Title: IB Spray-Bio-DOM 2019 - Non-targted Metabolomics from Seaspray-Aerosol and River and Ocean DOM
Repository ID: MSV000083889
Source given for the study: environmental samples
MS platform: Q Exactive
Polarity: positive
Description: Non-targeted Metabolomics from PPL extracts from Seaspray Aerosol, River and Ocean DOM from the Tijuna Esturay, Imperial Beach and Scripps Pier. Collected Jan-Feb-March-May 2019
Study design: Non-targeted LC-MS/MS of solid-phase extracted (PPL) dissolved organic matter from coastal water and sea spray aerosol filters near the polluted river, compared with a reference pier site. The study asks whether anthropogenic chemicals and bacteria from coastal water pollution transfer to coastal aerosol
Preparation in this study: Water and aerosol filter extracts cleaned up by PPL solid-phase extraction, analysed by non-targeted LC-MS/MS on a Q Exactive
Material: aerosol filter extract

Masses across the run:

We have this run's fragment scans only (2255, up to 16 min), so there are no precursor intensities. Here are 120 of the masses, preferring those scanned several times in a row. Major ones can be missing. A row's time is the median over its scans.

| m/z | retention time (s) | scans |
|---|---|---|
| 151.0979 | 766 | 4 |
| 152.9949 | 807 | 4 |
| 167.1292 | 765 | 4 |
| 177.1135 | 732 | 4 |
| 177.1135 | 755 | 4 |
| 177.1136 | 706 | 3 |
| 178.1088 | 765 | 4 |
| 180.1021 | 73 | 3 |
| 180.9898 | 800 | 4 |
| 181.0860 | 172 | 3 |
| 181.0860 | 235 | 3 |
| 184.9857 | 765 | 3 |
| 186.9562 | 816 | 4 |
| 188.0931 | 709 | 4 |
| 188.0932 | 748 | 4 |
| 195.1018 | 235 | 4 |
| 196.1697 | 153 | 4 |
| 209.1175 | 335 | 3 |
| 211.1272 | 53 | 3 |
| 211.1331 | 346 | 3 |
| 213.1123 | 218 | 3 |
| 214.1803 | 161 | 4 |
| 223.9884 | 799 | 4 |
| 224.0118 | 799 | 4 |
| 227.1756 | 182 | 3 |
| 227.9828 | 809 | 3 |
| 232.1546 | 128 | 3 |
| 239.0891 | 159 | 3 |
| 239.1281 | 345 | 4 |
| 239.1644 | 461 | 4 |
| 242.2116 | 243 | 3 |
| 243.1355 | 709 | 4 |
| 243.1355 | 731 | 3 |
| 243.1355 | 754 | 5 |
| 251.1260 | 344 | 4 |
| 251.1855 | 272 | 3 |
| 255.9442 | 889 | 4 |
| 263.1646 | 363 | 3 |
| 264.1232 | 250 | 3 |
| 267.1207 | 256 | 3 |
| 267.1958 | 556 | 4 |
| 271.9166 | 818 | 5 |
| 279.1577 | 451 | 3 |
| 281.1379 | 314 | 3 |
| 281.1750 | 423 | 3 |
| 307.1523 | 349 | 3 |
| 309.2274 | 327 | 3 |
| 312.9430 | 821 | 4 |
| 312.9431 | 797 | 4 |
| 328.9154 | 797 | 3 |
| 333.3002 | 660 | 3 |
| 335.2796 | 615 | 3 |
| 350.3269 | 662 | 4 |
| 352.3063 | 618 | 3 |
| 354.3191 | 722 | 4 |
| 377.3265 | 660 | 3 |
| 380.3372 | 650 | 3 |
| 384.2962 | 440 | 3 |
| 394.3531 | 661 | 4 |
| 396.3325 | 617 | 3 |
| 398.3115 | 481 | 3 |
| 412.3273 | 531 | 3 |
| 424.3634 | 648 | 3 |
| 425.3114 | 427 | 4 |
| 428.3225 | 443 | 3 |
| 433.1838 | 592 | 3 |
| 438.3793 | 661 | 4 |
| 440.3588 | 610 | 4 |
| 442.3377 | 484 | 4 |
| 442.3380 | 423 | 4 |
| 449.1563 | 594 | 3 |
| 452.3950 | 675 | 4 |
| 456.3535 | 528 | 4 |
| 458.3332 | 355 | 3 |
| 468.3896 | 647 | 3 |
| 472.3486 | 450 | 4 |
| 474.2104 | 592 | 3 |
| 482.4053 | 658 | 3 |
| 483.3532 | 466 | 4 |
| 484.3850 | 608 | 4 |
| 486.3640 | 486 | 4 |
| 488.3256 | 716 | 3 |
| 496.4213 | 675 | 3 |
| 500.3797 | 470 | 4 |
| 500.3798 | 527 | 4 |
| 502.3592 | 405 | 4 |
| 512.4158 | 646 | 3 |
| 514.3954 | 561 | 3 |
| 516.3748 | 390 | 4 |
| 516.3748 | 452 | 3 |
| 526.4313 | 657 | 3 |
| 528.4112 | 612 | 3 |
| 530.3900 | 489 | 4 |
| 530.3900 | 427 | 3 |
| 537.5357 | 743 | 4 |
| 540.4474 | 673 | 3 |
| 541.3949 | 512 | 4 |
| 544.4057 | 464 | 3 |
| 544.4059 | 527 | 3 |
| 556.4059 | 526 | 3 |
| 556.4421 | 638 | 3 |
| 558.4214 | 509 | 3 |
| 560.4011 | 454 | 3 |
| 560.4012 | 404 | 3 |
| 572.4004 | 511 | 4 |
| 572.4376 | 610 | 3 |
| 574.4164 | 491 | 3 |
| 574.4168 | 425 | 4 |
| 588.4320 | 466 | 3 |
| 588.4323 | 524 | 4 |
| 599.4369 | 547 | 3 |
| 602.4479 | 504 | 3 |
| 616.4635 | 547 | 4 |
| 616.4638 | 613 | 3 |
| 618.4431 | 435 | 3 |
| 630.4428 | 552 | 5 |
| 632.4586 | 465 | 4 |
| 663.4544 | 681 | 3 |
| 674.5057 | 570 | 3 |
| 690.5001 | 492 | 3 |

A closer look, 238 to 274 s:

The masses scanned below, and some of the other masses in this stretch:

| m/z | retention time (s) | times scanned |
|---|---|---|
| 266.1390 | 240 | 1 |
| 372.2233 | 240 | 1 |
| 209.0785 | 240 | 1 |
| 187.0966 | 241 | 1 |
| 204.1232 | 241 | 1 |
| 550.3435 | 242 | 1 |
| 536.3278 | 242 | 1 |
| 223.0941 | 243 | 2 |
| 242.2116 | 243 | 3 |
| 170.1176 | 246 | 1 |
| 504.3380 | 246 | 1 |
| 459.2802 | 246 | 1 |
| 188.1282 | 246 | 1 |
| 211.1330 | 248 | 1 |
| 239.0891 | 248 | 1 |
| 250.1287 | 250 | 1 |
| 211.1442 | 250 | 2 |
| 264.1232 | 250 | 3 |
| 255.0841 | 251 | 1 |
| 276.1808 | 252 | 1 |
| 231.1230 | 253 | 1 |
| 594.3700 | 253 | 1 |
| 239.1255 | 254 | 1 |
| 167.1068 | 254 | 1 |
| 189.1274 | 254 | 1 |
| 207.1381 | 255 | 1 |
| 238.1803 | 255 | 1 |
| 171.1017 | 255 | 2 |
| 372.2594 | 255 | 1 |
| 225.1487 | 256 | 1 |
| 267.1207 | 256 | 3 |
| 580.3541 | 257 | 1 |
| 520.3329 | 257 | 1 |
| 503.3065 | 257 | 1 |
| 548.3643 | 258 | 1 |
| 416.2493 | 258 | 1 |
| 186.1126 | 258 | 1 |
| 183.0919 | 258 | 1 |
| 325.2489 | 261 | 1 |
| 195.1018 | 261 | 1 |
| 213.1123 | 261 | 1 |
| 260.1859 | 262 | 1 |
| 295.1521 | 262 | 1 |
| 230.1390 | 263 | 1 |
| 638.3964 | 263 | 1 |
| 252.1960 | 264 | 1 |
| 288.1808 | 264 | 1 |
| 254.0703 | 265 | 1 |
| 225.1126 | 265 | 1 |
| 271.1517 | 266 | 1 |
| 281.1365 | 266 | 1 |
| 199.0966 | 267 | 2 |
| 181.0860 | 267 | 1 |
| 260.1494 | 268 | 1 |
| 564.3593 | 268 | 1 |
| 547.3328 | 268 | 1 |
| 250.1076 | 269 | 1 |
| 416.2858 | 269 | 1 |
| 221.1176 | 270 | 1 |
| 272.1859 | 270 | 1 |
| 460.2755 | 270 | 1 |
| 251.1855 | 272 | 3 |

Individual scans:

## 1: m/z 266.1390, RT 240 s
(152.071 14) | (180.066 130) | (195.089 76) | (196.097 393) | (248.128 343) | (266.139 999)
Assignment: The ion is C14H20NO4+.
Peak formulas, by exact mass:
- m/z 180.066 C9H10NO3+
- m/z 195.089 C10H13NO3+•
- m/z 196.097 C10H14NO3+
- m/z 248.128 C14H18NO3+
- m/z 266.139 precursor

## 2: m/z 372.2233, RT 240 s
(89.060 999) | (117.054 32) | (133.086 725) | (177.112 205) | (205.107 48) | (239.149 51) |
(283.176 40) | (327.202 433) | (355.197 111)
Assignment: Ion C15H34NO9+, likely [M+NH4]+ of C15H30O9; structure open.
Peak formulas, by exact mass:
- m/z 89.060 C4H9O2+
- m/z 133.086 C6H13O3+
- m/z 177.112 C8H17O4+
- m/z 239.149 C10H23O6+
- m/z 283.176 C12H27O7+
- m/z 327.202 C14H31O8+
- m/z 355.197 C15H31O9+
Structure candidates for C15H30O9 [M+NH4]+, most likely first:
- O=C(O)CCOCCOCCOCCOCCOCCOCCO (0.43)
- COC(=O)COCCOCCOCCOCCOCCOCCO (0.09)
- not listed (0.48)

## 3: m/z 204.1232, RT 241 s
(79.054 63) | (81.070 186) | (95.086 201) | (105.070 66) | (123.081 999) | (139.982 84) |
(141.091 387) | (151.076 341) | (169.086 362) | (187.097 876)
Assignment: The ion is C9H18NO4+.
Peak formulas, by exact mass:
- m/z 79.054 C6H7+
- m/z 81.070 C6H9+
- m/z 95.086 C7H11+
- m/z 105.070 C8H9+
- m/z 123.081 C8H11O+
- m/z 141.091 C8H13O2+
- m/z 151.076 C9H11O2+
- m/z 169.086 C9H13O3+
- m/z 187.097 C9H15O4+

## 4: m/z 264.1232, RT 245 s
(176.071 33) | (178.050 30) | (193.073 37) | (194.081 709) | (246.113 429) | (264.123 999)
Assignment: Ion C14H18NO4+, likely [M+H]+ of C14H17NO4; structure open.
Peak formulas, by exact mass:
- m/z 176.071 C10H10NO2+
- m/z 178.050 C9H8NO3+
- m/z 194.081 C10H12NO3+
- m/z 246.113 C14H16NO3+
- m/z 264.123 precursor
Structure candidates for C14H17NO4 [M+H]+, most likely first:
- N-(7-acetyl-2,3-dihydro-1,4-benzodioxin-6-yl)butanamide, CCCC(=O)Nc1cc2c(cc1C(C)=O)OCCO2 (0.11)
- not listed (0.89)

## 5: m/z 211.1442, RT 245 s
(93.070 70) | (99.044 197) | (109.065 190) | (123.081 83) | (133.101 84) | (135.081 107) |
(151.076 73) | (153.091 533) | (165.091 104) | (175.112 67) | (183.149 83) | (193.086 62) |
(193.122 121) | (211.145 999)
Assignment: Ion C11H19N2O2+, likely [M+H]+ of C11H18N2O2; structure open.
Peak formulas, by exact mass:
- m/z 93.070 C7H9+
- m/z 99.044 C5H7O2+
- m/z 109.065 C7H9O+
- m/z 123.081 C8H11O+
- m/z 133.101 C10H13+
- m/z 135.081 C9H11O+
- m/z 151.076 C9H11O2+
- m/z 153.091 C9H13O2+
- m/z 165.091 C10H13O2+
- m/z 183.149 C10H19N2O+
- m/z 211.145 precursor

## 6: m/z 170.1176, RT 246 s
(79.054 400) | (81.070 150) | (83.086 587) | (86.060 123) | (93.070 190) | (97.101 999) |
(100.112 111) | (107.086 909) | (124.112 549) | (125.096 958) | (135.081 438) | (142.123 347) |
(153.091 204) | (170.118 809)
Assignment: The ion is C9H16NO2+.
Peak formulas, by exact mass:
- m/z 79.054 C6H7+
- m/z 81.070 C6H9+
- m/z 83.086 C6H11+
- m/z 86.060 C4H8NO+
- m/z 93.070 C7H9+
- m/z 97.101 C7H13+
- m/z 100.112 C6H14N+
- m/z 107.086 C8H11+
- m/z 124.112 C8H14N+
- m/z 125.096 C8H13O+
- m/z 135.081 C9H11O+
- m/z 142.123 C8H16NO+
- m/z 153.091 C9H13O2+
- m/z 170.118 precursor

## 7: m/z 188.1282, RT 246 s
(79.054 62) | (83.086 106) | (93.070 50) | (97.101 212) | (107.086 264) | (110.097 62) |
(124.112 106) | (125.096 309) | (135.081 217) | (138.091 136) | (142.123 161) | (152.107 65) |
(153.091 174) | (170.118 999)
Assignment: Tentatively 9-amino-9-oxononanoic acid, NC(=O)CCCCCCCC(=O)O (C9H17NO3, [M+H]+).
Peak formulas, by exact mass:
- m/z 79.054 C6H7+
- m/z 83.086 C6H11+
- m/z 93.070 C7H9+
- m/z 97.101 C7H13+
- m/z 107.086 C8H11+
- m/z 110.097 C7H12N+
- m/z 124.112 C8H14N+
- m/z 125.096 C8H13O+
- m/z 135.081 C9H11O+
- m/z 138.091 C8H12NO+
- m/z 142.123 C8H16NO+
- m/z 152.107 C9H14NO+
- m/z 153.091 C9H13O2+
- m/z 170.118 C9H16NO2+
Structure candidates for C9H17NO3 [M+H]+, most likely first:
- 9-amino-9-oxononanoic acid, NC(=O)CCCCCCCC(=O)O (0.53)
- 8-amino-7-oxononanoic acid, CC(N)C(=O)CCCCCC(=O)O (0.07)
- 8-amino-2-methyl-8-oxooctanoic acid, CC(CCCCCC(N)=O)C(=O)O (0.05)
- not listed (0.35)

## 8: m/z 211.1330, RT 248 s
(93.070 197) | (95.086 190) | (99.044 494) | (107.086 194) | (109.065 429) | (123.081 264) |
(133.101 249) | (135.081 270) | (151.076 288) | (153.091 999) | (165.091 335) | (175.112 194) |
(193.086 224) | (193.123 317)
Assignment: The ion is C12H19O3+.
Peak formulas, by exact mass:
- m/z 93.070 C7H9+
- m/z 95.086 C7H11+
- m/z 99.044 C5H7O2+
- m/z 107.086 C8H11+
- m/z 109.065 C7H9O+
- m/z 123.081 C8H11O+
- m/z 133.101 C10H13+
- m/z 135.081 C9H11O+
- m/z 151.076 C9H11O2+
- m/z 153.091 C9H13O2+
- m/z 165.091 C10H13O2+
- m/z 175.112 C12H15O+
- m/z 193.123 C12H17O2+

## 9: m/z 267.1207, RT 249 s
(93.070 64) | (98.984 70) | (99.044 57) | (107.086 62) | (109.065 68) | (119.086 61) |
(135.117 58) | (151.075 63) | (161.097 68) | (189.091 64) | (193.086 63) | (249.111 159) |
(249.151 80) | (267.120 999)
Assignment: Ion formula probably C12H20NaO5+. The call may need more than this one scan.
Peak formulas, by exact mass:
- m/z 93.070 C7H9+
- m/z 99.044 C5H7O2+
- m/z 107.086 C8H11+
- m/z 109.065 C7H9O+
- m/z 119.086 C9H11+
- m/z 135.117 C10H15+
- m/z 151.075 C9H11O2+
- m/z 161.097 C11H13O+
- m/z 189.091 C12H13O2+
- m/z 193.086 C11H13O3+
- m/z 267.120 precursor

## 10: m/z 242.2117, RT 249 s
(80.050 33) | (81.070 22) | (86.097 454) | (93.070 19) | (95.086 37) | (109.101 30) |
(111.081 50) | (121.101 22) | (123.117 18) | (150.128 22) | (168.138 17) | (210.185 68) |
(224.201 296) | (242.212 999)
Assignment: Ion C14H28NO2+, likely [M+H]+ of C14H27NO2; structure open.
Peak formulas, by exact mass:
- m/z 80.050 C5H6N+
- m/z 81.070 C6H9+
- m/z 86.097 C5H12N+
- m/z 93.070 C7H9+
- m/z 95.086 C7H11+
- m/z 109.101 C8H13+
- m/z 111.081 C7H11O+
- m/z 121.101 C9H13+
- m/z 210.185 C13H24NO+
- m/z 224.201 C14H26NO+
- m/z 242.212 precursor

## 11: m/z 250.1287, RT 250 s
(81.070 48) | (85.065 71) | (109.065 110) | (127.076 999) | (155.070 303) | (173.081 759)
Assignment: Ion C10H20NO6+, likely [M+NH4]+ of C10H16O6; structure open.
Peak formulas, by exact mass:
- m/z 81.070 C6H9+
- m/z 85.065 C5H9O+
- m/z 109.065 C7H9O+
- m/z 127.076 C7H11O2+
- m/z 155.070 C8H11O3+
- m/z 173.081 C8H13O4+
Structure candidates for C10H16O6 [M+NH4]+, most likely first:
- 4-acetyloxyoctanedioic acid, CC(=O)OC(CCCC(=O)O)CCC(=O)O (0.10)
- not listed (0.90)

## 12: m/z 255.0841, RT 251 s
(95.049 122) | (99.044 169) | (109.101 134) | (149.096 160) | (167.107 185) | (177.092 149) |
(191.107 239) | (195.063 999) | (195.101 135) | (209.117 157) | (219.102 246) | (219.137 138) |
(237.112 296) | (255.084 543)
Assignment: Appears at about the same time as scan 11, and together they fit one molecule, C10H16O6, as [M+NH4]+ there and [M+Na]+ here. The ion is then C10H16NaO6+.
Peak formulas, by exact mass:
- m/z 95.049 C6H7O+
- m/z 99.044 C5H7O2+
- m/z 109.101 C8H13+
- m/z 195.063 C8H12NaO4+
- m/z 255.084 precursor

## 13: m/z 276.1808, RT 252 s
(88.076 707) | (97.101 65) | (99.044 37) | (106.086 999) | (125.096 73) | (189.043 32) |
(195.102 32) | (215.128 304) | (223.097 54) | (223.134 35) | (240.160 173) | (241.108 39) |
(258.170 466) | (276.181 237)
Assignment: Ion C13H26NO5+, likely [M+H]+ of C13H25NO5; structure open.
Peak formulas, by exact mass:
- m/z 88.076 C4H10NO+
- m/z 97.101 C7H13+
- m/z 106.086 C4H12NO2+
- m/z 125.096 C8H13O+
- m/z 215.128 C11H19O4+
- m/z 240.160 C13H22NO3+
- m/z 258.170 C13H24NO4+
- m/z 276.181 precursor
Structure candidates for C13H25NO5 [M+H]+, most likely first:
- O=C(O)CCCCCCCC(=O)OCCNCCO (in silico) (0.19)
- O=C(O)CCCCCCCC(=O)N(CCO)CCO (in silico) (0.05)
- not listed (0.76)

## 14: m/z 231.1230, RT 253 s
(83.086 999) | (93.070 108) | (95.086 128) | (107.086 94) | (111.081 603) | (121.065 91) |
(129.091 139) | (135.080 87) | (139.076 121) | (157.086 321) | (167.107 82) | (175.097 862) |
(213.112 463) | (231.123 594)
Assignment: The ion is C11H19O5+.
Peak formulas, by exact mass:
- m/z 83.086 C6H11+
- m/z 93.070 C7H9+
- m/z 95.086 C7H11+
- m/z 107.086 C8H11+
- m/z 111.081 C7H11O+
- m/z 121.065 C8H9O+
- m/z 129.091 C7H13O2+
- m/z 135.080 C9H11O+
- m/z 139.076 C8H11O2+
- m/z 157.086 C8H13O3+
- m/z 167.107 C10H15O2+
- m/z 175.097 C8H15O4+
- m/z 213.112 C11H17O4+
- m/z 231.123 precursor
Structure candidates for C11H18O5 [M+H]+, most likely first:
- 8-(oxiran-2-ylmethoxy)-8-oxooctanoic acid, O=C(O)CCCCCCC(=O)OCC1CO1 (0.24)
- O=C1CCCCCCC(=O)OC(CO)CO1 (in silico) (0.03)
- not listed (0.73)

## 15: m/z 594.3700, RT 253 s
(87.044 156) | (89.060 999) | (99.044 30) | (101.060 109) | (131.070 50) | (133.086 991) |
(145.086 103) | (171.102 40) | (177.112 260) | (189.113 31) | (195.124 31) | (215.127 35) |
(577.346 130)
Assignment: Ion C25H56NO14+, likely [M+NH4]+ of C25H52O14; structure open.
Peak formulas, by exact mass:
- m/z 87.044 C4H7O2+
- m/z 89.060 C4H9O2+
- m/z 101.060 C5H9O2+
- m/z 131.070 C6H11O3+
- m/z 133.086 C6H13O3+
- m/z 145.086 C7H13O3+
- m/z 177.112 C8H17O4+
Structure candidates for C25H52O14 [M+NH4]+, most likely first:
- OCCOCCOCCOCCOCCOCCOCC(O)COCCOCCOCCOCCOCCO (in silico) (0.07)
- OCCOCCOCCOCCOCCOCCOCCOCCOCCOCCOCCOCC(O)CO (in silico) (0.05)
- COC(O)COCCOCCOCCOCCOCCOCCOCCOCCOCCOCCOCCO (0.04)
- OCCOCCOCCOCCOCCOCCOCCOCC(O)COCCOCCOCCOCCO (in silico) (0.03)
- not listed (0.81)

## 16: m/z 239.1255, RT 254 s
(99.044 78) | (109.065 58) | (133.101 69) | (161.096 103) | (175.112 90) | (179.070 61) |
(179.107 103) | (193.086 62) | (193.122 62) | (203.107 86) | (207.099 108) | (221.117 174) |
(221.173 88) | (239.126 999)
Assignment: Ion C11H20NaO4+, likely [M+Na]+ of C11H20O4; structure open.
Peak formulas, by exact mass:
- m/z 99.044 C5H7O2+
- m/z 109.065 C7H9O+
- m/z 133.101 C10H13+
- m/z 161.096 C11H13O+
- m/z 179.107 C11H15O2+
- m/z 207.099 C10H16NaO3+
- m/z 239.126 precursor

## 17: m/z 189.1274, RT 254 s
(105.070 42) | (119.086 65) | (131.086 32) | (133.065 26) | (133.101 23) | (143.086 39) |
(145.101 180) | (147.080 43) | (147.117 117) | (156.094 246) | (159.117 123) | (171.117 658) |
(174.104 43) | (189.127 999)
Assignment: The ion is C13H17O+.
Peak formulas, by exact mass:
- m/z 105.070 C8H9+
- m/z 119.086 C9H11+
- m/z 131.086 C10H11+
- m/z 143.086 C11H11+
- m/z 145.101 C11H13+
- m/z 147.080 C10H11O+
- m/z 147.117 C11H15+
- m/z 156.094 C12H12+•
- m/z 159.117 C12H15+
- m/z 171.117 C13H15+
- m/z 189.127 precursor

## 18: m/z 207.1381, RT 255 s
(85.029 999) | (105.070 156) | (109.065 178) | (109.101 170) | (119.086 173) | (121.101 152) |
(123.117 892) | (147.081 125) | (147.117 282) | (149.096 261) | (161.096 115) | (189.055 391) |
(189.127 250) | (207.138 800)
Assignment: The ion is C13H19O2+.
Peak formulas, by exact mass:
- m/z 85.029 C4H5O2+
- m/z 105.070 C8H9+
- m/z 109.065 C7H9O+
- m/z 109.101 C8H13+
- m/z 119.086 C9H11+
- m/z 121.101 C9H13+
- m/z 123.117 C9H15+
- m/z 147.081 C10H11O+
- m/z 147.117 C11H15+
- m/z 149.096 C10H13O+
- m/z 161.096 C11H13O+
- m/z 189.127 C13H17O+
- m/z 207.138 precursor

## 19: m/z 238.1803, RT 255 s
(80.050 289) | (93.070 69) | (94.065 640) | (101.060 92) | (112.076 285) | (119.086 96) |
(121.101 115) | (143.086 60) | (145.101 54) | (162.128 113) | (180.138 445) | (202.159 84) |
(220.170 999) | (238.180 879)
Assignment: The ion is C14H24NO2+.
Peak formulas, by exact mass:
- m/z 80.050 C5H6N+
- m/z 93.070 C7H9+
- m/z 94.065 C6H8N+
- m/z 101.060 C5H9O2+
- m/z 112.076 C6H10NO+
- m/z 119.086 C9H11+
- m/z 121.101 C9H13+
- m/z 143.086 C11H11+
- m/z 145.101 C11H13+
- m/z 162.128 C11H16N+
- m/z 180.138 C11H18NO+
- m/z 202.159 C14H20N+
- m/z 220.170 C14H22NO+
- m/z 238.180 precursor

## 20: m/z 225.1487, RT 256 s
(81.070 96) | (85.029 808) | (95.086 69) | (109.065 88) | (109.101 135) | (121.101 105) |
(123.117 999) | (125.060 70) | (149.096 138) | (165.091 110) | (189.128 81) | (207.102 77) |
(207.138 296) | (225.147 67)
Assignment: The ion is C13H21O3+.
Peak formulas, by exact mass:
- m/z 81.070 C6H9+
- m/z 85.029 C4H5O2+
- m/z 95.086 C7H11+
- m/z 109.065 C7H9O+
- m/z 109.101 C8H13+
- m/z 121.101 C9H13+
- m/z 123.117 C9H15+
- m/z 125.060 C7H9O2+
- m/z 149.096 C10H13O+
- m/z 165.091 C10H13O2+
- m/z 189.128 C13H17O+
- m/z 207.138 C13H19O2+
- m/z 225.147 precursor

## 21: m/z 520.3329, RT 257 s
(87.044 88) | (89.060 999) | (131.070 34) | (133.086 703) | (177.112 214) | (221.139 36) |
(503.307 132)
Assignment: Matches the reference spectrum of undecaethylene glycol. Formula C22H46O12, ion [M+NH4]+, structure OCCOCCOCCOCCOCCOCCOCCOCCOCCOCCOCCO.
Peak formulas, by exact mass:
- m/z 87.044 C4H7O2+
- m/z 89.060 C4H9O2+ (piece *CCOCCO)
- m/z 131.070 C6H11O3+
- m/z 133.086 C6H13O3+ (piece *CCOCCOCCO)
- m/z 177.112 C8H17O4+ (piece *CCOCCOCCOCCO)
- m/z 221.139 C10H21O5+ (piece *CCOCCOCCOCCOCCO)
- m/z 503.307 C22H47O12+

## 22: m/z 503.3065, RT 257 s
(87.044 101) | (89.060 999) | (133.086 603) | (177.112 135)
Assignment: Comes out with scan 21, and the two masses fit one molecule, C22H46O12, as [M+NH4]+ there and [M+H]+ here. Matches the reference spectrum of undecaethylene glycol. Formula C22H46O12, ion [M+H]+, structure OCCOCCOCCOCCOCCOCCOCCOCCOCCOCCOCCO.
Peak formulas, by exact mass:
- m/z 87.044 C4H7O2+
- m/z 89.060 C4H9O2+ (piece *CCOCCO)
- m/z 133.086 C6H13O3+ (piece *CCOCCOCCO)
- m/z 177.112 C8H17O4+ (piece *CCOCCOCCOCCO)

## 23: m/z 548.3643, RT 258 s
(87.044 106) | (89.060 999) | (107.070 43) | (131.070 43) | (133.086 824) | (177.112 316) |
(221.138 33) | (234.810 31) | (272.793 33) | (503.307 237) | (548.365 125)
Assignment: Ion C24H54NO12+, likely [M+NH4]+ of C24H50O12; structure open.
Peak formulas, by exact mass:
- m/z 87.044 C4H7O2+
- m/z 89.060 C4H9O2+
- m/z 107.070 C4H11O3+
- m/z 131.070 C6H11O3+
- m/z 133.086 C6H13O3+
- m/z 177.112 C8H17O4+
- m/z 503.307 C22H47O12+
- m/z 548.365 precursor
Structure candidates for C24H50O12 [M+NH4]+, most likely first:
- CCOCCOCCOCCOCCOCCOCCOCCOCCOCCOCCOCCO (in silico) (0.13)
- not listed (0.87)

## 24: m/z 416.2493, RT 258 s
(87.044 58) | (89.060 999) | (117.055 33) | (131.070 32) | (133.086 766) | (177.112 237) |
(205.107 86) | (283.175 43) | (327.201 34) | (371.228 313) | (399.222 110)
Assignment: Ion C17H38NO10+, likely [M+NH4]+ of C17H34O10; structure open.
Peak formulas, by exact mass:
- m/z 87.044 C4H7O2+
- m/z 89.060 C4H9O2+
- m/z 133.086 C6H13O3+
- m/z 177.112 C8H17O4+
- m/z 205.107 C9H17O5+
- m/z 283.175 C12H27O7+
- m/z 371.228 C16H35O9+
Structure candidates for C17H34O10 [M+NH4]+, most likely first:
- O=COCCOCCOCCOCCOCCOCCOCCOCCO (in silico) (0.20)
- not listed (0.80)

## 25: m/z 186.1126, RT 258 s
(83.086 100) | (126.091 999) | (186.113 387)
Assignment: Ion C9H16NO3+, likely [M+H]+ of C9H15NO3; structure open.
Peak formulas, by exact mass:
- m/z 83.086 C6H11+
- m/z 126.091 C7H12NO+
- m/z 186.113 precursor

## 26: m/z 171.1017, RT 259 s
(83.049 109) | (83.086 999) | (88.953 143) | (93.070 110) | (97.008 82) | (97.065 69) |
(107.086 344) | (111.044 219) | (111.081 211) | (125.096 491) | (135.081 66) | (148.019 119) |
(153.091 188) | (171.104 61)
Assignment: The ion is C9H15O3+.
Peak formulas, by exact mass:
- m/z 83.049 C5H7O+
- m/z 83.086 C6H11+
- m/z 93.070 C7H9+
- m/z 97.065 C6H9O+
- m/z 107.086 C8H11+
- m/z 111.044 C6H7O2+
- m/z 111.081 C7H11O+
- m/z 125.096 C8H13O+
- m/z 135.081 C9H11O+
- m/z 153.091 C9H13O2+
- m/z 171.104 precursor

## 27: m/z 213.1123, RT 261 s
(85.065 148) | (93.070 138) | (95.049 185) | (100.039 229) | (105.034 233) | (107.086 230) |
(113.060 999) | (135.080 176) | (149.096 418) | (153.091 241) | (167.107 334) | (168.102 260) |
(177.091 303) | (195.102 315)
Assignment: The ion is best explained as C11H17O4+.
Peak formulas, by exact mass:
- m/z 85.065 C5H9O+
- m/z 93.070 C7H9+
- m/z 95.049 C6H7O+
- m/z 105.034 C7H5O+
- m/z 107.086 C8H11+
- m/z 113.060 C6H9O2+
- m/z 135.080 C9H11O+
- m/z 149.096 C10H13O+
- m/z 153.091 C9H13O2+
- m/z 167.107 C10H15O2+
- m/z 177.091 C11H13O2+
- m/z 195.102 C11H15O3+

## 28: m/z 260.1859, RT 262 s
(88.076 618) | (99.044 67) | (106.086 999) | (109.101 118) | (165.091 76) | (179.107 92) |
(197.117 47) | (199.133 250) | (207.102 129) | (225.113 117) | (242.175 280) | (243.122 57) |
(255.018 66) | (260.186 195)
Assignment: The ion is C13H26NO4+.
Peak formulas, by exact mass:
- m/z 88.076 C4H10NO+
- m/z 99.044 C5H7O2+
- m/z 106.086 C4H12NO2+
- m/z 109.101 C8H13+
- m/z 165.091 C10H13O2+
- m/z 179.107 C11H15O2+
- m/z 197.117 C11H17O3+
- m/z 199.133 C11H19O3+
- m/z 242.175 C13H24NO3+
- m/z 260.186 precursor

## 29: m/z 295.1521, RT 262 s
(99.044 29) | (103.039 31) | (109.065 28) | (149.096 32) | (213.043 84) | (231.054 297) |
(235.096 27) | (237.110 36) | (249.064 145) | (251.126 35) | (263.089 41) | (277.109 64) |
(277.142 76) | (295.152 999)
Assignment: Losses from the precursor: H2O to 277.142. Small ions: 109.065 C7H9O+, 103.039 C4H7O3+, 99.044 C5H7O2+.

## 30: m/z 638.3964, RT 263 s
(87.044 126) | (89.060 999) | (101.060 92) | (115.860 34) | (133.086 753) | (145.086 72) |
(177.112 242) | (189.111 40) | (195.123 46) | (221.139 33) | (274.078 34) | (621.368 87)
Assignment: Ion C27H60NO15+, likely [M+NH4]+ of C27H56O15; structure open.
Peak formulas, by exact mass:
- m/z 87.044 C4H7O2+
- m/z 89.060 C4H9O2+
- m/z 101.060 C5H9O2+
- m/z 133.086 C6H13O3+
- m/z 145.086 C7H13O3+
- m/z 177.112 C8H17O4+
- m/z 189.111 C9H17O4+
- m/z 195.123 C8H19O5+
- m/z 621.368 C27H57O15+
Structure candidates for C27H56O15 [M+NH4]+, most likely first:
- OCCOCCOCCOCCOCCOCCOCCOCCOCCOCCOCCOCOCCOCCO (0.11)
- OCCOCCOCCOCCOCCOCCOCC(O)COCCOCCOCCOCCOCCOCCO (in silico) (0.10)
- not listed (0.79)

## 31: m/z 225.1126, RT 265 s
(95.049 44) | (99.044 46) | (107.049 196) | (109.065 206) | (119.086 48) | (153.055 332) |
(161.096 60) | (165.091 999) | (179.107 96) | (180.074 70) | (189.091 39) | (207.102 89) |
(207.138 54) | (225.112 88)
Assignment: The ion is C12H17O4+.
Peak formulas, by exact mass:
- m/z 95.049 C6H7O+
- m/z 99.044 C5H7O2+
- m/z 107.049 C7H7O+
- m/z 109.065 C7H9O+
- m/z 119.086 C9H11+
- m/z 153.055 C8H9O3+
- m/z 161.096 C11H13O+
- m/z 165.091 C10H13O2+
- m/z 179.107 C11H15O2+
- m/z 207.102 C12H15O3+
- m/z 225.112 precursor

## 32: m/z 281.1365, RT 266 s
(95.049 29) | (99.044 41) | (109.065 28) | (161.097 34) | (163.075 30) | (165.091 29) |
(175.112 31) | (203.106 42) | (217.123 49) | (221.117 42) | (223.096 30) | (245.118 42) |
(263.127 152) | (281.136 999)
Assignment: Losses from the precursor: H2O to 263.127. Small ions: 109.065 C7H9O+, 99.044 C5H7O2+, 95.049 C6H7O+.

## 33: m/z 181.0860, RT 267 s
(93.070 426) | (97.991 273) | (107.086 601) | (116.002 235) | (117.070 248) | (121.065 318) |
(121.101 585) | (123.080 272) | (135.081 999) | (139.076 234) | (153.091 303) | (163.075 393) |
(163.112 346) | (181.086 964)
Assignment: The ion is C10H13O3+.
Peak formulas, by exact mass:
- m/z 93.070 C7H9+
- m/z 107.086 C8H11+
- m/z 117.070 C9H9+
- m/z 121.065 C8H9O+
- m/z 123.080 C8H11O+
- m/z 135.081 C9H11O+
- m/z 139.076 C8H11O2+
- m/z 153.091 C9H13O2+
- m/z 163.075 C10H11O2+
- m/z 181.086 precursor

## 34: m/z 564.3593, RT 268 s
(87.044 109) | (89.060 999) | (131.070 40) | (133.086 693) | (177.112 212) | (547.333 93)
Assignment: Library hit: dodecaethylene glycol; C24H50O13; [M+NH4]+; OCCOCCOCCOCCOCCOCCOCCOCCOCCOCCOCCOCCO.
Peak formulas, by exact mass:
- m/z 87.044 C4H7O2+
- m/z 89.060 C4H9O2+ (piece *CCOCCO)
- m/z 131.070 C6H11O3+
- m/z 133.086 C6H13O3+ (piece *CCOCCOCCO)
- m/z 177.112 C8H17O4+ (piece *CCOCCOCCOCCO)
- m/z 547.333 C24H51O13+

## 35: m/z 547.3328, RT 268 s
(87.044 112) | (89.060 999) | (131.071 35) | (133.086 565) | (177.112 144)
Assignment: Elutes with scan 34, and together they fit one molecule, C24H50O13, as [M+NH4]+ there and [M+H]+ here. [M+H]+ of C24H50O13, probably dodecaethylene glycol, OCCOCCOCCOCCOCCOCCOCCOCCOCCOCCOCCOCCO. Likely class: Organooxygen compounds.
Peak formulas, by exact mass:
- m/z 87.044 C4H7O2+
- m/z 89.060 C4H9O2+ (piece *CCOCCO)
- m/z 133.086 C6H13O3+ (piece *CCOCCOCCO)
- m/z 177.112 C8H17O4+ (piece *CCOCCOCCOCCO)
Structure candidates for C24H50O13 [M+H]+, most likely first:
- dodecaethylene glycol, OCCOCCOCCOCCOCCOCCOCCOCCOCCOCCOCCOCCO (0.84)
- not listed (0.16)

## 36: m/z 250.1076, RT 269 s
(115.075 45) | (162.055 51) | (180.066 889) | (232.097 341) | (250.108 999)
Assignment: The ion is C13H16NO4+.
Peak formulas, by exact mass:
- m/z 115.075 C6H11O2+
- m/z 162.055 C9H8NO2+
- m/z 180.066 C9H10NO3+
- m/z 232.097 C13H14NO3+
- m/z 250.108 precursor

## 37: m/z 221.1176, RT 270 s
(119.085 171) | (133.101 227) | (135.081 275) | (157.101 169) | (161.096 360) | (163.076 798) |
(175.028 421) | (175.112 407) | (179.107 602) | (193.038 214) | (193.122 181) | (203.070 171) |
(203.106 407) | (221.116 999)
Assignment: The ion is C13H17O3+.
Peak formulas, by exact mass:
- m/z 119.085 C9H11+
- m/z 133.101 C10H13+
- m/z 135.081 C9H11O+
- m/z 157.101 C12H13+
- m/z 161.096 C11H13O+
- m/z 163.076 C10H11O2+
- m/z 175.112 C12H15O+
- m/z 179.107 C11H15O2+
- m/z 193.122 C12H17O2+
- m/z 203.106 C13H15O2+
- m/z 221.116 precursor
Structure candidates for C13H16O3 [M+H]+, most likely first:
- CC(=O)C=CC12OC1(C)C=CC(=O)C2(C)C (0.18)
- not listed (0.82)

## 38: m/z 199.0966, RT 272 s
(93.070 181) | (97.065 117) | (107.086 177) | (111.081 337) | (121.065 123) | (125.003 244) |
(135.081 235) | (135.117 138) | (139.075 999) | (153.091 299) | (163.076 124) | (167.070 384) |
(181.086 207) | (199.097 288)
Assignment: Ion C10H15O4+, likely [M+H]+ of C10H14O4; structure open.
Peak formulas, by exact mass:
- m/z 93.070 C7H9+
- m/z 97.065 C6H9O+
- m/z 107.086 C8H11+
- m/z 111.081 C7H11O+
- m/z 121.065 C8H9O+
- m/z 135.081 C9H11O+
- m/z 139.075 C8H11O2+
- m/z 153.091 C9H13O2+
- m/z 163.076 C10H11O2+
- m/z 167.070 C9H11O3+
- m/z 181.086 C10H13O3+
- m/z 199.097 precursor

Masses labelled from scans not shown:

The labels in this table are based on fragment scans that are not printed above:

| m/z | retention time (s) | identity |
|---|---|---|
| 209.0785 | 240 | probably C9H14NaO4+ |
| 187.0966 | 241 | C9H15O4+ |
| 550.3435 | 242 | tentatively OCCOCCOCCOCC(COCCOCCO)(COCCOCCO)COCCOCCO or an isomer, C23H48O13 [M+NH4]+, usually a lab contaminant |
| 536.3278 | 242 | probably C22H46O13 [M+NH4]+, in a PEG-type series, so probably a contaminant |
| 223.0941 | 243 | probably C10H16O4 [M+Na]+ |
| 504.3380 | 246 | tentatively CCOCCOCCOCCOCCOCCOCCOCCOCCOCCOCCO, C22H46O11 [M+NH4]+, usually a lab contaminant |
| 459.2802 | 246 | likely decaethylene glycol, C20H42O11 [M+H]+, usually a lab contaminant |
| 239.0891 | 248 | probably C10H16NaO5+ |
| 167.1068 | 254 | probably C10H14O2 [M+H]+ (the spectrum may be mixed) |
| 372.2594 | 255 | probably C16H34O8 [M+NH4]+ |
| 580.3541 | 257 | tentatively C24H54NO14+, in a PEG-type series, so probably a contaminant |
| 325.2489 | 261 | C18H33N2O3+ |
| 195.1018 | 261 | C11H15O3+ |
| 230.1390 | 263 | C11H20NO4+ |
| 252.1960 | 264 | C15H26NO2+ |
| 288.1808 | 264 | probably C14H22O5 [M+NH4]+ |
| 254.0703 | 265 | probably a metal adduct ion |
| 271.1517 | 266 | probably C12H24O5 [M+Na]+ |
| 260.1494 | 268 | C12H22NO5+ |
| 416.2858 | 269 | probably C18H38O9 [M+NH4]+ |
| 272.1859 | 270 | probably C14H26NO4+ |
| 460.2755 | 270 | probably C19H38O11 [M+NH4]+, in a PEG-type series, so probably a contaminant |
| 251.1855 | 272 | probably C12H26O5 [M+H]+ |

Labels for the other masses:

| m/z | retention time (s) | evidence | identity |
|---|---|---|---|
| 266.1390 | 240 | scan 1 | C14H20NO4+ |
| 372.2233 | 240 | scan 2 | probably C15H30O9 [M+NH4]+, in a PEG-type series, so probably a contaminant |
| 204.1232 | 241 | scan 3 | C9H18NO4+ |
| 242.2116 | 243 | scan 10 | probably C14H27NO2 [M+H]+ |
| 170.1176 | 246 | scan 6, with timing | probably [M+H-H2O]+ of the molecule that gives 188.1282 (tentatively 9-amino-9-oxononanoic acid) |
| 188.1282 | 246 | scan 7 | tentatively 9-amino-9-oxononanoic acid, C9H17NO3 [M+H]+ |
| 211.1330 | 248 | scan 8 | C12H19O3+ |
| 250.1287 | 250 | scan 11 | probably C10H16O6 [M+NH4]+ |
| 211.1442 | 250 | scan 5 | probably C11H18N2O2 [M+H]+ |
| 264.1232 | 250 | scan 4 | probably C14H17NO4 [M+H]+ |
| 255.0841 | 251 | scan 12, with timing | probably [M+Na]+ of the molecule that gives 250.1287 (C10H16O6) |
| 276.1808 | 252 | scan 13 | probably C13H25NO5 [M+H]+ |
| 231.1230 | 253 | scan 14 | C11H19O5+ |
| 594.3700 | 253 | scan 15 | probably C25H52O14 [M+NH4]+ |
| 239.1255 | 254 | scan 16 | probably C11H20O4 [M+Na]+ |
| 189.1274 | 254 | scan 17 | C13H17O+ |
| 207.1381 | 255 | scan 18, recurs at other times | C13H19O2+ (perhaps background, or a peak's tail) |
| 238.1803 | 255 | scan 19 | C14H24NO2+ |
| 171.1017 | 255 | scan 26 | C9H15O3+ |
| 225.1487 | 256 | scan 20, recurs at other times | C13H21O3+ (perhaps background, or a peak's tail) |
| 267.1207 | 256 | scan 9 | tentatively C12H20NaO5+ |
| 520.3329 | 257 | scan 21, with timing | probably [M+NH4]+ of the molecule that gives 503.3065 (putatively undecaethylene glycol), usually a lab contaminant |
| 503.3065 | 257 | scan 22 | putatively undecaethylene glycol, C22H46O12 [M+H]+, usually a lab contaminant |
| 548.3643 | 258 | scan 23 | probably C24H50O12 [M+NH4]+, in a PEG-type series, so probably a contaminant |
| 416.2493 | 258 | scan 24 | probably C17H34O10 [M+NH4]+, in a PEG-type series, so probably a contaminant |
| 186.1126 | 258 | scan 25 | probably C9H15NO3 [M+H]+ |
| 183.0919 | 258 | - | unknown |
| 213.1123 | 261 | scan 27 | C11H17O4+ |
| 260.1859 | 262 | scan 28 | C13H26NO4+ |
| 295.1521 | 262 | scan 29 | unknown |
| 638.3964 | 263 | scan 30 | probably C27H56O15 [M+NH4]+ |
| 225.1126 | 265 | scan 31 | C12H17O4+ |
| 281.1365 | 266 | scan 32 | unknown |
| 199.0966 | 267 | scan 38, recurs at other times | probably C10H14O4 [M+H]+ (perhaps background, or a peak's tail) |
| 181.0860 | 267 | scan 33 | C10H13O3+ |
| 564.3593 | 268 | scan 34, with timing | probably [M+NH4]+ of the molecule that gives 547.3328 (likely dodecaethylene glycol), usually a lab contaminant |
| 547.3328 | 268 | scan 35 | likely dodecaethylene glycol, C24H50O13 [M+H]+, usually a lab contaminant |
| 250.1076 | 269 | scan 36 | C13H16NO4+ |
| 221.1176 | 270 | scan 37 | C13H17O3+ |

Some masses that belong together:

- At 246 s, 2 masses probably come from one molecule, tentatively 9-amino-9-oxononanoic acid (C9H17NO3): 188.1282 [M+H]+ and 170.1176 [M+H-H2O]+.
- At 250 s, 2 masses probably come from one molecule, C10H16O6: 250.1287 [M+NH4]+ and 255.0841 [M+Na]+.
- At 257 s, 2 masses probably come from one molecule, putatively undecaethylene glycol (C22H46O12), usually a lab contaminant: 503.3065 [M+H]+ and 520.3329 [M+NH4]+.
- At 268 s, 2 masses probably come from one molecule, likely dodecaethylene glycol (C24H50O13), usually a lab contaminant: 547.3328 [M+H]+ and 564.3593 [M+NH4]+.